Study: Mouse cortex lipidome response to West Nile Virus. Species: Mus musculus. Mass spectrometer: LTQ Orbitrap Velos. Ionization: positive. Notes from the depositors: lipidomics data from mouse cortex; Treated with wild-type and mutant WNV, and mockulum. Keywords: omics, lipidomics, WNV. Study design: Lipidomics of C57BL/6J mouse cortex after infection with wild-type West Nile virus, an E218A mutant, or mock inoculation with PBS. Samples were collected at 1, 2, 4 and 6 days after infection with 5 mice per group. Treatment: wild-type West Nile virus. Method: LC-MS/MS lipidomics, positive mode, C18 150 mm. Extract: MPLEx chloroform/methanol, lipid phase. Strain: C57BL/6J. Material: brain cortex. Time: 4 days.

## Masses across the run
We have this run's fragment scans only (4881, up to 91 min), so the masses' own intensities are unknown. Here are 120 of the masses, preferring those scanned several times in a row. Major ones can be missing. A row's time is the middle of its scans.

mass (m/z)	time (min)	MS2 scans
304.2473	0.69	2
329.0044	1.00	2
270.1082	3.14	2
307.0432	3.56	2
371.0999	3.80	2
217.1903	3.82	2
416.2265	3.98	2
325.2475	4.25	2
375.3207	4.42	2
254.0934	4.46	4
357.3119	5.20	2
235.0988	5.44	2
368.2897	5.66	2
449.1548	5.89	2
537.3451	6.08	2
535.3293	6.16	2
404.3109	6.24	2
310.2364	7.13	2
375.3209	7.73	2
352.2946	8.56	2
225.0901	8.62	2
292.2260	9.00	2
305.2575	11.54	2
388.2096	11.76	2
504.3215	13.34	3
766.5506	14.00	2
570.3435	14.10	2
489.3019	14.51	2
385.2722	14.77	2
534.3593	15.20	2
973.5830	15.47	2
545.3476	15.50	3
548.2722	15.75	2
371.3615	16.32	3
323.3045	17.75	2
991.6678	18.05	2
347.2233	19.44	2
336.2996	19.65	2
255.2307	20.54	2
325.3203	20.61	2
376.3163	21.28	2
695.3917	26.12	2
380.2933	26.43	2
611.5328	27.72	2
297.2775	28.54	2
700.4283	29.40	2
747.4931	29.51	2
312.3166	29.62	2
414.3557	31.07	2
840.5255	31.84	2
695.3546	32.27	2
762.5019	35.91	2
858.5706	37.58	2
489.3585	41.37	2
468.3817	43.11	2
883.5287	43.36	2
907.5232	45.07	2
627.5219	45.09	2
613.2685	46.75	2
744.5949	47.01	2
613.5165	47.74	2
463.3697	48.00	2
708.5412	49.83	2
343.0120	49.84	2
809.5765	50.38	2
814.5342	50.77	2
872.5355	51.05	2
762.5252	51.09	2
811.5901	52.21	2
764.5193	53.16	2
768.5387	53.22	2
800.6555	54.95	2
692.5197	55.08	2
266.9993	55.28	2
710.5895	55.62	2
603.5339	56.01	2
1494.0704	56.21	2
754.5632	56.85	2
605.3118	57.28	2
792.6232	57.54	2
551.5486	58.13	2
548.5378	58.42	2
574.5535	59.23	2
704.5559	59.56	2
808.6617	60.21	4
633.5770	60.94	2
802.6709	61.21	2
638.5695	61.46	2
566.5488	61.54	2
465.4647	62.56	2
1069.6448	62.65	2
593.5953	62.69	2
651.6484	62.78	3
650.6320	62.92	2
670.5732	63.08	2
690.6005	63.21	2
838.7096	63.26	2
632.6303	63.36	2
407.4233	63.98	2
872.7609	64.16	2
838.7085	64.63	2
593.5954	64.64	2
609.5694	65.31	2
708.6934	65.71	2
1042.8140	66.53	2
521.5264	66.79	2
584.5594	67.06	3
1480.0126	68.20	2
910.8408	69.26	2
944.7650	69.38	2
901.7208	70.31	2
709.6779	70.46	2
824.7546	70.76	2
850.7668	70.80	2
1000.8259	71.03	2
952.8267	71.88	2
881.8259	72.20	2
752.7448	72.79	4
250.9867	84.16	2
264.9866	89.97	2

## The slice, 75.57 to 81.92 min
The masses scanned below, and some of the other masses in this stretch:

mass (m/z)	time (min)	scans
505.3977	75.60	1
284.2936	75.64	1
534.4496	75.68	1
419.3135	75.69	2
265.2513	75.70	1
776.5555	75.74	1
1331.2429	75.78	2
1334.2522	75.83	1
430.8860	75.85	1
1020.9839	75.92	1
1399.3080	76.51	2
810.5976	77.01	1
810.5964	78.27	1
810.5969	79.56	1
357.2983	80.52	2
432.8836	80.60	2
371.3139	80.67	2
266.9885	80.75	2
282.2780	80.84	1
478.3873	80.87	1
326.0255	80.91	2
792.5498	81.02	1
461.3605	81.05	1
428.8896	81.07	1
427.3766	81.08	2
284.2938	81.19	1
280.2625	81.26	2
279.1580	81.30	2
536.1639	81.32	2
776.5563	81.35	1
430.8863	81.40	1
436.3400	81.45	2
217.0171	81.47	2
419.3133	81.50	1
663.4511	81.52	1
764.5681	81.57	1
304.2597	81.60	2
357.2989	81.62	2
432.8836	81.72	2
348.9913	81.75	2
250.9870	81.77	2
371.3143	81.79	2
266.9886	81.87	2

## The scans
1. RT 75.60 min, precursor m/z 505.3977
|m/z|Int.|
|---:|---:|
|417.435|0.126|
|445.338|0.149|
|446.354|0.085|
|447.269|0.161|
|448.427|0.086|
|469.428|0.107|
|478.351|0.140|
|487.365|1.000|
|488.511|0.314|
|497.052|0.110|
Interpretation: Ion formula probably C30H53N2O4+.

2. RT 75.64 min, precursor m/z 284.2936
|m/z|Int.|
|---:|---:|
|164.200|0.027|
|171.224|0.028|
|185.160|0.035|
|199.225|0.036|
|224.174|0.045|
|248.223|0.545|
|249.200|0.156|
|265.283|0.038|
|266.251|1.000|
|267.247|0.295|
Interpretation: Ion formula probably C18H38NO+. Much of the strong signal is not assigned to this ion.

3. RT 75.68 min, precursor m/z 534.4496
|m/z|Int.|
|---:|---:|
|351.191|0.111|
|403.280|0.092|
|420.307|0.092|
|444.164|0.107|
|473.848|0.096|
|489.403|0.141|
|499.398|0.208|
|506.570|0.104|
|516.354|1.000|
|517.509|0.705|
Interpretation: Ion formula probably C33H60NO4+. Much of the strong signal is not assigned to this ion.

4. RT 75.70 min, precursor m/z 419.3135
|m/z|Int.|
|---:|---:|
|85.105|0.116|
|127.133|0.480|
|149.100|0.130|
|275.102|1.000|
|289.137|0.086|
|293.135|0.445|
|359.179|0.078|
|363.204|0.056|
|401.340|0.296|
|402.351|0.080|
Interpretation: Ion formula probably C26H43O4+. Much of the strong signal is not assigned to this ion.

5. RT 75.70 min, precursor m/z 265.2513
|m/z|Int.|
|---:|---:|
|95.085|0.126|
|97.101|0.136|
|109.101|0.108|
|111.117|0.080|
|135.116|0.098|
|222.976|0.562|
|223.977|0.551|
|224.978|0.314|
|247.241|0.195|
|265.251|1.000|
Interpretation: Ion formula C18H33O+; adduct and structure open.

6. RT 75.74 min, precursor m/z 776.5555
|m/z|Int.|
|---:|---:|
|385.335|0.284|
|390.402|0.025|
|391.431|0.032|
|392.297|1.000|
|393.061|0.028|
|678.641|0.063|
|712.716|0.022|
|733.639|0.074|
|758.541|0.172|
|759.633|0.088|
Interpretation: Ion formula probably C45H79NO7P+.

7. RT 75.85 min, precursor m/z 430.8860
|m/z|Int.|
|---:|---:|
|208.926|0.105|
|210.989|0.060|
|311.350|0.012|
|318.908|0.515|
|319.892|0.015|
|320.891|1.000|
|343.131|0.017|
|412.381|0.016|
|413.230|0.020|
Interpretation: Likely inorganic or metal-containing ion.

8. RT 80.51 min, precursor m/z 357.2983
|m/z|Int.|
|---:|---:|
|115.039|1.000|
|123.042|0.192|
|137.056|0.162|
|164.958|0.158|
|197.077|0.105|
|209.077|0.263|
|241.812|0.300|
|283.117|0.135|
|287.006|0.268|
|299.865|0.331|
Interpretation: Likely formula C21H40O4 ([M+H]+, ion C21H41O4+).

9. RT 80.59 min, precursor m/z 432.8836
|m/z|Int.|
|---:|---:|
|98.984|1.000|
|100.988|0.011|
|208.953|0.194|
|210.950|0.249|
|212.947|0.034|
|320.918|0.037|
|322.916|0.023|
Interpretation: Likely inorganic or metal-containing ion.

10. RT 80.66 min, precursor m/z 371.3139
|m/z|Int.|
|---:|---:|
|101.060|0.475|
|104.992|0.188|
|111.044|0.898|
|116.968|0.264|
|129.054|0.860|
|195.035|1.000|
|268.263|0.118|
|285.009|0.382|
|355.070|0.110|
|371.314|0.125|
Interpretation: Ion formula C22H43O4+; adduct and structure open. Class: Fatty Acyls.
Peak formulas, by exact mass:
- 371.314 C22H43O4+ (precursor)
- 129.054 C6H9O3+
- 111.044 C6H7O2+
- 101.060 C5H9O2+

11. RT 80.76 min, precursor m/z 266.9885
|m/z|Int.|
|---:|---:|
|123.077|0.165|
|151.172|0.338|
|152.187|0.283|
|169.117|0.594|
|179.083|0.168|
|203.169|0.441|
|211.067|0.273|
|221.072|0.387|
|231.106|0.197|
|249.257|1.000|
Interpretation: Likely inorganic or metal-containing ion. A better scan would help confirm this.

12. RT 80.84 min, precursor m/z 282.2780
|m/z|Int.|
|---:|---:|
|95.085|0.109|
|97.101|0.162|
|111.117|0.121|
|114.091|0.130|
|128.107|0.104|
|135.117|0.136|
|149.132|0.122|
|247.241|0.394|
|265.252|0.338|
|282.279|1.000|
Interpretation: A weak lead: FA 18:1 amide, C18H35NO, [M+H]+.
Peak formulas, by exact mass:
- 282.279 C18H36NO+ (precursor)
- 265.252 C18H33O+ (NH3 lost)
- 247.241 C18H31+ (H2O + NH3 lost)
- 149.132 C11H17+
- 135.117 C10H15+
- 128.107 C7H14NO+
- 114.091 C6H12NO+
- 111.117 C8H15+
- 97.101 C7H13+
- 95.085 C7H11+

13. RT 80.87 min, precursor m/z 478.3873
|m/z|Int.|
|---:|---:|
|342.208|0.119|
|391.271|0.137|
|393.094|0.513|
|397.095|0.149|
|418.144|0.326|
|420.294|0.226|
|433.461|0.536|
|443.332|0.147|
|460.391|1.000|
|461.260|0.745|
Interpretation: Ion formula probably C29H52NO4+.

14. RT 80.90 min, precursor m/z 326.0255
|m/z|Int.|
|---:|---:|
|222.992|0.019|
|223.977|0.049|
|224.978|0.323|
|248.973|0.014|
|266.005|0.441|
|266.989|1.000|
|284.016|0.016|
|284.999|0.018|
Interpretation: Formula candidates: C12H12N3O4S2+ 0.26. Neutral losses: C2H4O2 to 266.005.

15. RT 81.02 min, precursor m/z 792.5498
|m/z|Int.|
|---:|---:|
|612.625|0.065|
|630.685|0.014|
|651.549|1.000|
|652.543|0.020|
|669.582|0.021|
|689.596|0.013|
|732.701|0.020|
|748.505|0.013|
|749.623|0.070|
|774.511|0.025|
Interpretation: Ion formula probably C45H79NO8P+.

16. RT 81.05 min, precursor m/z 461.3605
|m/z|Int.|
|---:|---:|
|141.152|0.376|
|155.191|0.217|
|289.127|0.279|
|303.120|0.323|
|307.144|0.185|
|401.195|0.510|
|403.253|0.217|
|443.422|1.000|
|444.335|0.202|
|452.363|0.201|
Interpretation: Ion formula probably C29H49O4+. A better scan would help confirm this. Much of the strong signal is not assigned to this ion.

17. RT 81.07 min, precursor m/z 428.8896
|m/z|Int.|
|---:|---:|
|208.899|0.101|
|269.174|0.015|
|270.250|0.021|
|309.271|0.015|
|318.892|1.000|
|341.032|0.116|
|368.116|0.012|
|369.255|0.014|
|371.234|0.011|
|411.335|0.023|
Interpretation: Likely inorganic or metal-containing ion. A better scan would help confirm this.

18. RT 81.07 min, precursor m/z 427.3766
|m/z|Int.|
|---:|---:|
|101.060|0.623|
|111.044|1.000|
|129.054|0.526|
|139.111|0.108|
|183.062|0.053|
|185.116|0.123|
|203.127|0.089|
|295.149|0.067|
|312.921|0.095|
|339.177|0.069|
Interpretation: Likely formula C26H50O4 ([M+H]+, ion C26H51O4+). Class: Fatty Acyls.
Chance of each structure for C26H50O4 [M+H]+:
- bis(8-methylnonyl) hexanedioate, CC(C)CCCCCCCOC(=O)CCCCC(=O)OCCCCCCCC(C)C: 0.21
- didecyl hexanedioate, CCCCCCCCCCOC(=O)CCCCC(=O)OCCCCCCCCCC: 0.08
- bis(5-methyl-2-propan-2-ylhexyl) hexanedioate, CC(C)CCC(COC(=O)CCCCC(=O)OCC(CCC(C)C)C(C)C)C(C)C: 0.03
- other: 0.68
Peak formulas, by exact mass:
- 203.127 C10H19O4+
- 185.116 C10H17O3+
- 139.111 C9H15O+
- 129.054 C6H9O3+
- 111.044 C6H7O2+
- 101.060 C5H9O2+

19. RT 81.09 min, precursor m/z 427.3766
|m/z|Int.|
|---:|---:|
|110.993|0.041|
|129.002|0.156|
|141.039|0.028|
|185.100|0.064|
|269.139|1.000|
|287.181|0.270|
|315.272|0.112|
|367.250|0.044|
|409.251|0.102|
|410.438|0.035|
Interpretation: Ion formula C26H51O4+; adduct and structure open. A better scan would help confirm this. Much of the strong signal is not assigned to this ion.

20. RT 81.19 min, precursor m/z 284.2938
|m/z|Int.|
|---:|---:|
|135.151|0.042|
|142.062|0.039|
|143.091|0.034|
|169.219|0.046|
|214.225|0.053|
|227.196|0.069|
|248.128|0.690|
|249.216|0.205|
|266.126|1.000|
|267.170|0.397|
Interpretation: Ion formula probably C18H38NO+.

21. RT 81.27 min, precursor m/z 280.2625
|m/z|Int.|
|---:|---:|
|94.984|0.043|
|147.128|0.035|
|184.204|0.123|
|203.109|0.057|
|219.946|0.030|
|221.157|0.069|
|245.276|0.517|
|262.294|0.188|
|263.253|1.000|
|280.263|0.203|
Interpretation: Ion formula C18H34NO+; adduct and structure open. A better scan would help confirm this. Much of the strong signal is not assigned to this ion.

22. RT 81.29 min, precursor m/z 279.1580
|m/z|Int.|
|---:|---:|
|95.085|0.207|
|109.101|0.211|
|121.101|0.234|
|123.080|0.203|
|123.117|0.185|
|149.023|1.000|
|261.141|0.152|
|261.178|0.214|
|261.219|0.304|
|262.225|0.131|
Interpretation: Likely formula C16H22O4 ([M+H]+, ion C16H23O4+). Class: Benzene and substituted derivatives.
Chance of each structure for C16H22O4 [M+H]+:
- Dibutyl phthalate, CCCCOC(=O)c1ccccc1C(=O)OCCCC: 0.09
- Diisobutyl phthalate, CC(C)COC(=O)c1ccccc1C(=O)OCC(C)C: 0.03
- other: 0.88
Peak formulas, by exact mass:
- 149.023 C8H5O3+
- 123.117 C9H15+
- 123.080 C8H11O+
- 121.101 C9H13+
- 109.101 C8H13+
- 95.085 C7H11+

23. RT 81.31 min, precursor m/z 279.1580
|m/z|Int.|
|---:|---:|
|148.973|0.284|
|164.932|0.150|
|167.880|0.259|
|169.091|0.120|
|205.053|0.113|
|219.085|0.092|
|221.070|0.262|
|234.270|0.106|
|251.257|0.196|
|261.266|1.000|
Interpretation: Ion formula C16H23O4+; adduct and structure open. A better scan would help confirm this. Much of the strong signal is not assigned to this ion.

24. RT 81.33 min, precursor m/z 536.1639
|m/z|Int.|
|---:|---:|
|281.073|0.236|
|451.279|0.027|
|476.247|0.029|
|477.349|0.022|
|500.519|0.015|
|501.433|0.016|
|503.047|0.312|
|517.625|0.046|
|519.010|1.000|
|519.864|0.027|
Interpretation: Likely siloxane background ion. A better scan would help confirm this.

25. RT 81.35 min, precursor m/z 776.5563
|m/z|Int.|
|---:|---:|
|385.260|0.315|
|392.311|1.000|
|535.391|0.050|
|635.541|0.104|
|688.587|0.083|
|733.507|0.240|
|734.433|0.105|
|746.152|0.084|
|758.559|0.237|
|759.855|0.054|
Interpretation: Ion formula probably C45H79NO7P+. A better scan would help confirm this.

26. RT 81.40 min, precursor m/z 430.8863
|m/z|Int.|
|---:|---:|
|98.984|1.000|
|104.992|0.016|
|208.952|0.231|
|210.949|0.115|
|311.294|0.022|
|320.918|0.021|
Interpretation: Likely inorganic or metal-containing ion.

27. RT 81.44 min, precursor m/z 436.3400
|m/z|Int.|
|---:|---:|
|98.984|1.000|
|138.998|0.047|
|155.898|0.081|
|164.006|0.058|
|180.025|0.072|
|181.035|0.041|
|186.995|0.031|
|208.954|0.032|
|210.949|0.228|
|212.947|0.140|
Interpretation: Ion formula probably C26H46NO4+. A better scan would help confirm this. Much of the strong signal is not assigned to this ion.

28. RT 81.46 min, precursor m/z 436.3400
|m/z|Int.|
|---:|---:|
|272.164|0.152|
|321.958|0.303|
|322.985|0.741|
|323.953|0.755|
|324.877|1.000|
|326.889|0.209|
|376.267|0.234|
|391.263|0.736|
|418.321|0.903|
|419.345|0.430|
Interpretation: Ion formula probably C26H46NO4+. Much of the strong signal is not assigned to this ion.

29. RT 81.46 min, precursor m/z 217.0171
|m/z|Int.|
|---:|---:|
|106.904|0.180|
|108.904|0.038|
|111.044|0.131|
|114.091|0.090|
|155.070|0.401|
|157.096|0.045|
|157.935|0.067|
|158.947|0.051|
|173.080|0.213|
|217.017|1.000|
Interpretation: By mass alone: 111.044 C6H7O2+.

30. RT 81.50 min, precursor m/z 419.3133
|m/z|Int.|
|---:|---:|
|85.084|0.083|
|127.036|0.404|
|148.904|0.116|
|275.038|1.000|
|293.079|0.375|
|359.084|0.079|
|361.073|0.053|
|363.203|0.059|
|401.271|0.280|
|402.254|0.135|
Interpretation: Ion formula C26H43O4+; adduct and structure open. A better scan would help confirm this. Much of the strong signal is not assigned to this ion.

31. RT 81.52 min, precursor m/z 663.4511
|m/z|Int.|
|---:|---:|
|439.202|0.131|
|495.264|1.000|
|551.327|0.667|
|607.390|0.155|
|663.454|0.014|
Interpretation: Likely Tris(2,4-di-tert-butylphenyl)phosphate, CC(C)(C)c1ccc(OP(=O)(Oc2ccc(C(C)(C)C)cc2C(C)(C)C)Oc2ccc(C(C)(C)C)cc2C(C)(C)C)c(C(C)(C)C)c1 (C42H63O4P, [M+H]+). Class: Organic phosphoric acids and derivatives.
Chance of each structure for C42H63O4P [M+H]+:
- Tris(2,4-di-tert-butylphenyl)phosphate, CC(C)(C)c1ccc(OP(=O)(Oc2ccc(C(C)(C)C)cc2C(C)(C)C)Oc2ccc(C(C)(C)C)cc2C(C)(C)C)c(C(C)(C)C)c1: 0.80
- tris(3,5-ditert-butylphenyl) phosphate, CC(C)(C)c1cc(OP(=O)(Oc2cc(C(C)(C)C)cc(C(C)(C)C)c2)Oc2cc(C(C)(C)C)cc(C(C)(C)C)c2)cc(C(C)(C)C)c1: 0.04
- other: 0.16
Peak formulas, by exact mass:
- 663.454 C42H64O4P+ (precursor)
- 607.390 C38H56O4P+ (C4H8 lost)
- 551.327 C34H48O4P+
- 495.264 C30H40O4P+
- 439.202 C26H32O4P+

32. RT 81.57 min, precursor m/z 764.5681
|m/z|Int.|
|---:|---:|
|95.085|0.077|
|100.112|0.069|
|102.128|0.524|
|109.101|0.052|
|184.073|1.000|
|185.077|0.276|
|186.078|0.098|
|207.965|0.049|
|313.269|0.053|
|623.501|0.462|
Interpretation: By mass alone: 109.101 C8H13+, 102.128 C6H16N+, 100.112 C6H14N+, 95.085 C7H11+.

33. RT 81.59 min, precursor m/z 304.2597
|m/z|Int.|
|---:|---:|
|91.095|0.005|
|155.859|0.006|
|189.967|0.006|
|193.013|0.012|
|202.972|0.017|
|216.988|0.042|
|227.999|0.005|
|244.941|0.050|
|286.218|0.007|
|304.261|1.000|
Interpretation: Ion formula C18H35NNaO+; adduct and structure open. Another ion of the same compound would help confirm this.

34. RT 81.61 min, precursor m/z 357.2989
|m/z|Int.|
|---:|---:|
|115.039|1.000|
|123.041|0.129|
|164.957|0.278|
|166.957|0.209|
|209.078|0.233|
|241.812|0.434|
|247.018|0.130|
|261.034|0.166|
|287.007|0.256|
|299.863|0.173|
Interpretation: Likely formula C21H40O4 ([M+H]+, ion C21H41O4+). Much of the strong signal is not assigned to this ion.

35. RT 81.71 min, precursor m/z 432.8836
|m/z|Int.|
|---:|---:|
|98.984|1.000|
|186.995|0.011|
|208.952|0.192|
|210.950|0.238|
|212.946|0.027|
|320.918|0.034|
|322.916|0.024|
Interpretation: Likely inorganic or metal-containing ion.

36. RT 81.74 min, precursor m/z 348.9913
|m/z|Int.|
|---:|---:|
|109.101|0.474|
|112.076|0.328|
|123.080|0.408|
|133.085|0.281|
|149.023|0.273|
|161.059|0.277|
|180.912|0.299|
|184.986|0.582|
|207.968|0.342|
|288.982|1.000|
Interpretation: By mass alone: 112.076 C6H10NO+, 109.101 C8H13+.

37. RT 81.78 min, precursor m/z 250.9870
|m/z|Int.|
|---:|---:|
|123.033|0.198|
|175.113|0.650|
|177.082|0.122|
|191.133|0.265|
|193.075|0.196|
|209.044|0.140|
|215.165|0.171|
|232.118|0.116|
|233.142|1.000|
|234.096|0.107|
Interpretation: Likely inorganic or metal-containing ion. A better scan would help confirm this.

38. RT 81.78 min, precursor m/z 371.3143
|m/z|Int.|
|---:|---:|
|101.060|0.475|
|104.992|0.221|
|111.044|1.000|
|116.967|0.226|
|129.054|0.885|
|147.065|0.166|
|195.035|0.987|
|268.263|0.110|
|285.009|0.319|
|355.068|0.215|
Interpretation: Tentatively Di(2-ethylhexyl) adipate, CCCCC(CC)COC(=O)CCCCC(=O)OCC(CC)CCCC or a related isomer (C22H42O4, [M+H]+). Class: Fatty Acyls.
Chance of each structure for C22H42O4 [M+H]+:
- Di(2-ethylhexyl) adipate, CCCCC(CC)COC(=O)CCCCC(=O)OCC(CC)CCCC: 0.38
- Dioctyl adipate, CCCCCCCCOC(=O)CCCCC(=O)OCCCCCCCC: 0.05
- other: 0.57
Peak formulas, by exact mass:
- 147.065 C6H11O4+
- 129.054 C6H9O3+
- 111.044 C6H7O2+
- 101.060 C5H9O2+

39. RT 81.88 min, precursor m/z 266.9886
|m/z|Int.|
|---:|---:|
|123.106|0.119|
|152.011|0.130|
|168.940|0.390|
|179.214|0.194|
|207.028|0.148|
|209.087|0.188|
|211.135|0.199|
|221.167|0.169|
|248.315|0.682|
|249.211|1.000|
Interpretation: Likely inorganic or metal-containing ion. A better scan would help confirm this.

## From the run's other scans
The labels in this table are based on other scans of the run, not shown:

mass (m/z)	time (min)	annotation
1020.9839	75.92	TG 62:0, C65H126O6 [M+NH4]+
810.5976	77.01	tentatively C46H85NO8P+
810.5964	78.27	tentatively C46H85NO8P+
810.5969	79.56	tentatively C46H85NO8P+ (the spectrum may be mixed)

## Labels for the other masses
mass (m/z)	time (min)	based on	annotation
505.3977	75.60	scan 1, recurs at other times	tentatively C30H53N2O4+ (perhaps background, or a peak's tail)
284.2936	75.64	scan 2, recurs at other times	tentatively C18H38NO+ (the spectrum may be mixed) (perhaps background, or a peak's tail)
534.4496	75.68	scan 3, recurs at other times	tentatively C33H60NO4+ (the spectrum may be mixed) (perhaps background, or a peak's tail)
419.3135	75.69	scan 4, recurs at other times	tentatively C26H43O4+ (the spectrum may be mixed) (perhaps background, or a peak's tail)
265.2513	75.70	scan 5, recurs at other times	probably C18H33O+ (perhaps background, or a peak's tail)
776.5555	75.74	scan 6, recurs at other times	tentatively C45H79NO7P+ (perhaps background, or a peak's tail)
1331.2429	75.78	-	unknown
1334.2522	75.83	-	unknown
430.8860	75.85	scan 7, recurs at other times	probably an inorganic or metal-containing ion (perhaps background, or a peak's tail)
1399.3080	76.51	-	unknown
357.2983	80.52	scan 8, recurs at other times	probably C21H40O4 [M+H]+ (perhaps background, or a peak's tail)
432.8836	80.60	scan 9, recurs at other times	probably an inorganic or metal-containing ion (perhaps background, or a peak's tail)
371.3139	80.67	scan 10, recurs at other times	C22H43O4+ (perhaps background, or a peak's tail)
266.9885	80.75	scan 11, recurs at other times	probably an inorganic or metal-containing ion (perhaps background, or a peak's tail)
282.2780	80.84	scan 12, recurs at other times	tentatively FA 18:1 amide, C18H35NO [M+H]+, usually a lab contaminant (perhaps background, or a peak's tail)
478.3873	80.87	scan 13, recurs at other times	tentatively C29H52NO4+ (perhaps background, or a peak's tail)
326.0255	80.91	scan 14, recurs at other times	unknown (perhaps background, or a peak's tail)
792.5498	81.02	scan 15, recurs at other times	tentatively C45H79NO8P+ (perhaps background, or a peak's tail)
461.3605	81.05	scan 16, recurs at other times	tentatively C29H49O4+ (the spectrum may be mixed) (perhaps background, or a peak's tail)
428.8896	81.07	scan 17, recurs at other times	probably an inorganic or metal-containing ion (perhaps background, or a peak's tail)
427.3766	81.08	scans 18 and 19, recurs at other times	probably C26H50O4 [M+H]+ (perhaps background, or a peak's tail)
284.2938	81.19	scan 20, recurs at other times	tentatively C18H38NO+ (perhaps background, or a peak's tail)
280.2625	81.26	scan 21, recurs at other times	probably C18H34NO+ (the spectrum may be mixed) (perhaps background, or a peak's tail)
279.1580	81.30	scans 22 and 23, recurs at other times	probably C16H22O4 [M+H]+ (perhaps background, or a peak's tail)
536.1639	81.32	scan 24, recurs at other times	probably a siloxane background ion (perhaps background, or a peak's tail)
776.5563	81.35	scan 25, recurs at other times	tentatively C45H79NO7P+ (perhaps background, or a peak's tail)
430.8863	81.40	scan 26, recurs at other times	probably an inorganic or metal-containing ion (perhaps background, or a peak's tail)
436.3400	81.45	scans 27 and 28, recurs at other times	tentatively C26H46NO4+ (the spectrum may be mixed) (perhaps background, or a peak's tail)
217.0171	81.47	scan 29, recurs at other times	unknown (perhaps background, or a peak's tail)
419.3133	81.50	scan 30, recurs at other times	probably C26H43O4+ (the spectrum may be mixed) (perhaps background, or a peak's tail)
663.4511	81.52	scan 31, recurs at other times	likely Tris(2,4-di-tert-butylphenyl)phosphate, C42H63O4P [M+H]+, usually a lab contaminant (perhaps background, or a peak's tail)
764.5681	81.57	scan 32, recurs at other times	unknown (perhaps background, or a peak's tail)
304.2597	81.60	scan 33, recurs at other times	probably C18H35NNaO+ (perhaps background, or a peak's tail)
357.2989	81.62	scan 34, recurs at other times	probably C21H40O4 [M+H]+ (the spectrum may be mixed) (perhaps background, or a peak's tail)
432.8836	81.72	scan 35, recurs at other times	probably an inorganic or metal-containing ion (perhaps background, or a peak's tail)
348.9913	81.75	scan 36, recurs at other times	unknown (perhaps background, or a peak's tail)
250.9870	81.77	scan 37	probably an inorganic or metal-containing ion
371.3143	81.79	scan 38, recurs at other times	tentatively Di(2-ethylhexyl) adipate or an isomer, C22H42O4 [M+H]+, usually a lab contaminant (perhaps background, or a peak's tail)
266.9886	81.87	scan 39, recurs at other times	probably an inorganic or metal-containing ion (perhaps background, or a peak's tail)